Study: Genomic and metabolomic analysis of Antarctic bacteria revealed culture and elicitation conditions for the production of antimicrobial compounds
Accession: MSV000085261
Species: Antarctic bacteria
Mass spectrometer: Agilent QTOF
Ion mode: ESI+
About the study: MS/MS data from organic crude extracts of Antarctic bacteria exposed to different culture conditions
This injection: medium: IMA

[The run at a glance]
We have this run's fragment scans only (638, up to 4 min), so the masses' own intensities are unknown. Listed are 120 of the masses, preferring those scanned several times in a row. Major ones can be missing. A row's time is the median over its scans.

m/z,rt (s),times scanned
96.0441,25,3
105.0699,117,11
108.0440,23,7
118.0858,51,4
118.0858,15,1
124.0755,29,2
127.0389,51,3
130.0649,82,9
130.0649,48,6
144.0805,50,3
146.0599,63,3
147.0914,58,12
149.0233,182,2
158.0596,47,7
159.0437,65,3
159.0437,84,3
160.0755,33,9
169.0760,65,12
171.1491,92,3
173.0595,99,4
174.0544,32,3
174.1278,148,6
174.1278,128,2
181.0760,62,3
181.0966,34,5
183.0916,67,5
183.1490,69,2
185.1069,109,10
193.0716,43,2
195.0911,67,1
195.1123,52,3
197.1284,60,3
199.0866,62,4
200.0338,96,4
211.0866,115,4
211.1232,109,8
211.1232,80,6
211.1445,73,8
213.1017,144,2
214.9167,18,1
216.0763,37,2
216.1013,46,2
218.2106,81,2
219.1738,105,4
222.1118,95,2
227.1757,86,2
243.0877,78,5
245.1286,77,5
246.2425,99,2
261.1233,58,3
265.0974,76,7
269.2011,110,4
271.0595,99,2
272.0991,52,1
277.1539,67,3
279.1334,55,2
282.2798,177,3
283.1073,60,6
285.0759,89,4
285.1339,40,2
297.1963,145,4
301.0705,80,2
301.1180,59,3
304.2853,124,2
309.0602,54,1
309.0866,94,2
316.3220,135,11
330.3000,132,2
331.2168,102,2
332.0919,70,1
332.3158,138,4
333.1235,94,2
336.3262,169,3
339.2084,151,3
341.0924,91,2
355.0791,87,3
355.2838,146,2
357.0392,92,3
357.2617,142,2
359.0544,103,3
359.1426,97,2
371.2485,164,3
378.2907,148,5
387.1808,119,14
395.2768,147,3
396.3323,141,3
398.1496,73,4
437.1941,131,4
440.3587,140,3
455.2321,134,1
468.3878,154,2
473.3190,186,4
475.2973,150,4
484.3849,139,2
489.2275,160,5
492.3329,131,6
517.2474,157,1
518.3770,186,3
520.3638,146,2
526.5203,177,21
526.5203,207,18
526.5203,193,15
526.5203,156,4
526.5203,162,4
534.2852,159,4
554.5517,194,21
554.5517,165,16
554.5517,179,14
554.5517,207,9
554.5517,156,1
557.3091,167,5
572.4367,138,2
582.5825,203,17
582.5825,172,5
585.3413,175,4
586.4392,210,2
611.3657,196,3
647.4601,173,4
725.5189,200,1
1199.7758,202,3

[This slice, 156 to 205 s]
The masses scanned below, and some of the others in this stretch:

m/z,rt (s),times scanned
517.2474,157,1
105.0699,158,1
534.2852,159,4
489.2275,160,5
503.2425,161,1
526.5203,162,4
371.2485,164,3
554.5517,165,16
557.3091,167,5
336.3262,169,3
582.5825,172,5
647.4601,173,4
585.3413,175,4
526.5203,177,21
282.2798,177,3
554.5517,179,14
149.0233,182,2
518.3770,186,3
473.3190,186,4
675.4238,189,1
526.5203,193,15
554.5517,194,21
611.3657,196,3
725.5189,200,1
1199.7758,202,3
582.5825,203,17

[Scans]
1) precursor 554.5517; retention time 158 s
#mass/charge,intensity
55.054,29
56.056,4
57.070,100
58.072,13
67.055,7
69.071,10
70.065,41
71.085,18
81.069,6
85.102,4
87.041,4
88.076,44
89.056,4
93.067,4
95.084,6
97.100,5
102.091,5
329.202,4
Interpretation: Best ion formula, uncertain: C35H72NO3+.
Peak formulas, by exact mass: 55.054 C4H7+ | 57.070 C4H9+ | 67.055 C5H7+ | 69.071 C5H9+ | 71.085 C5H11+ | 81.069 C6H9+ | 85.102 C6H13+ | 95.084 C7H11+ | 97.100 C7H13+

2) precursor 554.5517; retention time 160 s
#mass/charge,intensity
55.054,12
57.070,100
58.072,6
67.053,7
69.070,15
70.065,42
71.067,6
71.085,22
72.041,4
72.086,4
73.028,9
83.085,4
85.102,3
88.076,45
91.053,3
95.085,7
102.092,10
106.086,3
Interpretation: Best ion formula, uncertain: C35H72NO3+.
Peak formulas, by exact mass: 55.054 C4H7+ | 57.070 C4H9+ | 67.053 C5H7+ | 69.070 C5H9+ | 71.085 C5H11+ | 73.028 C3H5O2+ | 83.085 C6H11+ | 95.085 C7H11+

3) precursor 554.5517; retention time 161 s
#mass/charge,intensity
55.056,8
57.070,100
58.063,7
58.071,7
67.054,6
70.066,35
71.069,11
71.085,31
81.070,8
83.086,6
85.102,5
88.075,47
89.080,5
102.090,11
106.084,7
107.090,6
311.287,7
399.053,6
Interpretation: Best ion formula, uncertain: C35H72NO3+.
Peak formulas, by exact mass: 55.056 C4H7+ | 57.070 C4H9+ | 67.054 C5H7+ | 71.085 C5H11+ | 81.070 C6H9+ | 83.086 C6H11+ | 85.102 C6H13+

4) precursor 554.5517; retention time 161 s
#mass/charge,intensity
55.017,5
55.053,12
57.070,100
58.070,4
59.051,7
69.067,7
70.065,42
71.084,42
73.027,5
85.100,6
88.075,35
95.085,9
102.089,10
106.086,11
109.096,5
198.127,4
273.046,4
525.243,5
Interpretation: Best ion formula, uncertain: C35H72NO3+.
Peak formulas, by exact mass: 55.017 C3H3O+ | 55.053 C4H7+ | 57.070 C4H9+ | 71.084 C5H11+ | 73.027 C3H5O2+ | 85.100 C6H13+ | 95.085 C7H11+

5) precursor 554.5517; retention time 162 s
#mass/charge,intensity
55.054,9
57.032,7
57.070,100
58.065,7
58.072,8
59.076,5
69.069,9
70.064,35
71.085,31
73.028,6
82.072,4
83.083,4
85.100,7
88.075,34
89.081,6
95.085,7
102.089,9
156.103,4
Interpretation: Best ion formula, uncertain: C35H72NO3+.
Peak formulas, by exact mass: 55.054 C4H7+ | 57.032 C3H5O+ | 57.070 C4H9+ | 69.069 C5H9+ | 71.085 C5H11+ | 73.028 C3H5O2+ | 85.100 C6H13+ | 95.085 C7H11+

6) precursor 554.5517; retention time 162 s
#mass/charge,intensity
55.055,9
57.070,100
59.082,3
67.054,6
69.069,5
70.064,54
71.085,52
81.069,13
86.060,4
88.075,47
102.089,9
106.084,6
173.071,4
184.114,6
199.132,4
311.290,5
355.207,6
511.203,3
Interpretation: Best ion formula, uncertain: C35H72NO3+.
Peak formulas, by exact mass: 55.055 C4H7+ | 57.070 C4H9+ | 67.054 C5H7+ | 69.069 C5H9+ | 71.085 C5H11+ | 81.069 C6H9+

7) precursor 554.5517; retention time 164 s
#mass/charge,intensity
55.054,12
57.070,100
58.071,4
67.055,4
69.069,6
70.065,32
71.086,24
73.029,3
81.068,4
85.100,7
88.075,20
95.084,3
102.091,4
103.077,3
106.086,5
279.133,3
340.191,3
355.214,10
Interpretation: Best ion formula, uncertain: C35H72NO3+.
Peak formulas, by exact mass: 55.054 C4H7+ | 57.070 C4H9+ | 69.069 C5H9+ | 71.086 C5H11+ | 81.068 C6H9+ | 85.100 C6H13+

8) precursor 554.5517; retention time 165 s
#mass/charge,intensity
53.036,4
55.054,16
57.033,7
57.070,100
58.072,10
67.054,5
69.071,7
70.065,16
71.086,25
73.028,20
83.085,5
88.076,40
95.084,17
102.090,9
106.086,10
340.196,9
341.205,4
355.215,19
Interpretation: Best ion formula, uncertain: C35H72NO3+.
Peak formulas, by exact mass: 55.054 C4H7+ | 57.033 C3H5O+ | 57.070 C4H9+ | 67.054 C5H7+ | 69.071 C5H9+ | 71.086 C5H11+ | 73.028 C3H5O2+ | 83.085 C6H11+ | 95.084 C7H11+

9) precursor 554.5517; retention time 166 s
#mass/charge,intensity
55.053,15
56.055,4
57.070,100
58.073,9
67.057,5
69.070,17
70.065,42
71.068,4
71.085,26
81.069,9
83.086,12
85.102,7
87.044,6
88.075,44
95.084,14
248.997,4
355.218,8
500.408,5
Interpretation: Best ion formula, uncertain: C35H72NO3+.
Peak formulas, by exact mass: 55.053 C4H7+ | 57.070 C4H9+ | 69.070 C5H9+ | 71.085 C5H11+ | 81.069 C6H9+ | 83.086 C6H11+ | 85.102 C6H13+ | 87.044 C4H7O2+ | 95.084 C7H11+

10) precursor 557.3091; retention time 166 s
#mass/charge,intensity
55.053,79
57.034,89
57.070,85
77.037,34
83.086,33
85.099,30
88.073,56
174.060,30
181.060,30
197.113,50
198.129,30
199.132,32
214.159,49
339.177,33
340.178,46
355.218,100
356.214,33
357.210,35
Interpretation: By mass alone: 85.099 C6H13+, 83.086 C6H11+, 57.070 C4H9+, 57.034 C3H5O+, 55.053 C4H7+.

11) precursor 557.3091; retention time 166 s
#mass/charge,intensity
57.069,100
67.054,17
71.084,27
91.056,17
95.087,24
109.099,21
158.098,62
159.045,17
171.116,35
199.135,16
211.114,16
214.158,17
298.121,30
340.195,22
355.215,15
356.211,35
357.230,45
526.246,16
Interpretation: By mass alone: 71.084 C5H11+, 57.069 C4H9+.

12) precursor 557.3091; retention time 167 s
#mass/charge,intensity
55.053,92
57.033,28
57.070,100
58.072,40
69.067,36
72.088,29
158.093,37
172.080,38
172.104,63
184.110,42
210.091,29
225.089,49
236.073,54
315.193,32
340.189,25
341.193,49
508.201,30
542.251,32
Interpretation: Best ion formula, uncertain: C32H45O8+.

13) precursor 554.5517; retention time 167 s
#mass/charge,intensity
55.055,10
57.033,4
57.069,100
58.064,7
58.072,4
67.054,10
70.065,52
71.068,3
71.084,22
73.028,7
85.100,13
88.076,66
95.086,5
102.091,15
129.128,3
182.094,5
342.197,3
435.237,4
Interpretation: Best ion formula, uncertain: C35H72NO3+.
Peak formulas, by exact mass: 55.055 C4H7+ | 57.069 C4H9+ | 67.054 C5H7+ | 71.084 C5H11+ | 73.028 C3H5O2+ | 85.100 C6H13+ | 95.086 C7H11+

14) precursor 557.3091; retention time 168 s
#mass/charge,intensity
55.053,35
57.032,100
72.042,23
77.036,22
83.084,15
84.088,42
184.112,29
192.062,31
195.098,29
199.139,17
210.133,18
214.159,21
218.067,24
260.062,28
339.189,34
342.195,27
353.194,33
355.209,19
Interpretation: By mass alone: 83.084 C6H11+, 57.032 C3H5O+, 55.053 C4H7+.

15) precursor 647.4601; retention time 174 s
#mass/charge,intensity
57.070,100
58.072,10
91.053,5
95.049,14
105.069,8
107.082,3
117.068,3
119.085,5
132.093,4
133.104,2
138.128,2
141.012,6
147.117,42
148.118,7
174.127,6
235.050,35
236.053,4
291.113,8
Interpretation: Tentatively Irgafos 168, CC(C)(C)c1ccc(OP(Oc2ccc(C(C)(C)C)cc2C(C)(C)C)Oc2ccc(C(C)(C)C)cc2C(C)(C)C)c(C(C)(C)C)c1 (C42H63O3P, [M+H]+). Likely class: Benzene and substituted derivatives.
Possible structures for C42H63O3P [M+H]+ (probability): Irgafos 168, CC(C)(C)c1ccc(OP(Oc2ccc(C(C)(C)C)cc2C(C)(C)C)Oc2ccc(C(C)(C)C)cc2C(C)(C)C)c(C(C)(C)C)c1, p=53% | other, p=47%
Peak formulas, by exact mass: 57.070 C4H9+ | 91.053 C7H7+ | 105.069 C8H9+ | 119.085 C9H11+ | 147.117 C11H15+ | 235.050 C12H12O3P+

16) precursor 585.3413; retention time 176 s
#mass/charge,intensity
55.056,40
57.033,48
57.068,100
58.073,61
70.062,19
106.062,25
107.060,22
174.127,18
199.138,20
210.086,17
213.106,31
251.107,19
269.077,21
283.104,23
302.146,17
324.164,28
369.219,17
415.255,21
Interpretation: By mass alone: 57.068 C4H9+, 57.033 C3H5O+, 55.056 C4H7+.

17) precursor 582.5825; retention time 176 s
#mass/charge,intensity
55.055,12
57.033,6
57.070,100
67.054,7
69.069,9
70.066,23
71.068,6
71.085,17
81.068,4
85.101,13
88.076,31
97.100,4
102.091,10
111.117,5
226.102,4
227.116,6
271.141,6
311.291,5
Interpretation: Ranked ion formulas (unconfirmed): C37H76NO3+ 0.55. If right, neutral C37H75NO3, [M+H]+. Under C37H76NO3+: assigned product ions: 311.291 C20H39O2+, 111.117 C8H15+, 102.091 C5H12NO+, 88.076 C4H10NO+, 85.101 C6H13+, 71.085 C5H11+, 70.066 C4H8N+, 69.069 C5H9+, 67.054 C5H7+, 57.070 C4H9+, 57.033 C3H5O+, 55.055 C4H7+.

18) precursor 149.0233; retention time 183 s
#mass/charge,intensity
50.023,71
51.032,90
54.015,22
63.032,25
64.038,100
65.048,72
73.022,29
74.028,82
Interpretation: Best ion formula, uncertain: C8H5O3+. Some main peaks are unassigned, so the spectrum may be mixed.

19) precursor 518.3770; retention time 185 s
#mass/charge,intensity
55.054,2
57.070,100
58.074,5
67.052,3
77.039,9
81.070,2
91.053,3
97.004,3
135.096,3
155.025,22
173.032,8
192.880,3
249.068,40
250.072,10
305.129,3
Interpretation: Likely formula C31H49O3P ([M+NH4]+, ion C31H53NO3P+). Likely class: Benzene and substituted derivatives.
Peak formulas, by exact mass: 57.070 C4H9+ | 77.039 C6H5+

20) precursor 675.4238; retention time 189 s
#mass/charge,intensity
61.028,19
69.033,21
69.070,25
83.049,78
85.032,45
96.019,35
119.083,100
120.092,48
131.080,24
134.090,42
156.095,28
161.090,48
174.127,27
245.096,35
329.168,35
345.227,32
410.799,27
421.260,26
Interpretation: By mass alone: 131.080 C5H11N2O2+, 69.070 C5H9+, 61.028 C2H5O2+.

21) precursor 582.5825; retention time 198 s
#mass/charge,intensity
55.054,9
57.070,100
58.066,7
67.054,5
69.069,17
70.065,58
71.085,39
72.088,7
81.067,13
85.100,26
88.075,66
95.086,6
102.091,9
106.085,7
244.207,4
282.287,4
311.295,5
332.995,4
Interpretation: Ranked ion formulas (unconfirmed): C37H76NO3+ 0.57. If right, neutral C37H75NO3, [M+H]+. Under C37H76NO3+: fragments: 311.295 C20H39O2+, 106.085 C4H12NO2+, 102.091 C5H12NO+, 95.086 C7H11+, 88.075 C4H10NO+, 85.100 C6H13+, 71.085 C5H11+, 70.065 C4H8N+, 69.069 C5H9+, 67.054 C5H7+, 58.066 C3H8N+, 57.070 C4H9+, 55.054 C4H7+.

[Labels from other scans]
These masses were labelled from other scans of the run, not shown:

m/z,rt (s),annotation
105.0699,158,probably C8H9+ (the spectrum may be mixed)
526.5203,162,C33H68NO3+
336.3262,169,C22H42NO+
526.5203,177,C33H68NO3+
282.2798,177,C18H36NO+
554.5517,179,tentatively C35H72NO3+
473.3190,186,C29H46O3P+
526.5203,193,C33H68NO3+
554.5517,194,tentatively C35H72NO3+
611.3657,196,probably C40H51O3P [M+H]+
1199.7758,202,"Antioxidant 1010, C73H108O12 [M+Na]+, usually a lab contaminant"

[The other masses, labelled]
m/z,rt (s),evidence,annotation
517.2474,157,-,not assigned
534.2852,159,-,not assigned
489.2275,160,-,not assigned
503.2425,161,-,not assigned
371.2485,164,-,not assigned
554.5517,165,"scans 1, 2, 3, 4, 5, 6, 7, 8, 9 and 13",tentatively C35H72NO3+
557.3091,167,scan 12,tentatively C32H45O8+
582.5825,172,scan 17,not assigned
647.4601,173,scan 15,"tentatively Irgafos 168, C42H63O3P [M+H]+, usually a lab contaminant"
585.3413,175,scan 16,not assigned
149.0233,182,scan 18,tentatively C8H5O3+ (the spectrum may be mixed)
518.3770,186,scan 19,probably C31H49O3P [M+NH4]+
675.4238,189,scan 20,not assigned
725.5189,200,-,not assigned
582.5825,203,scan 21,not assigned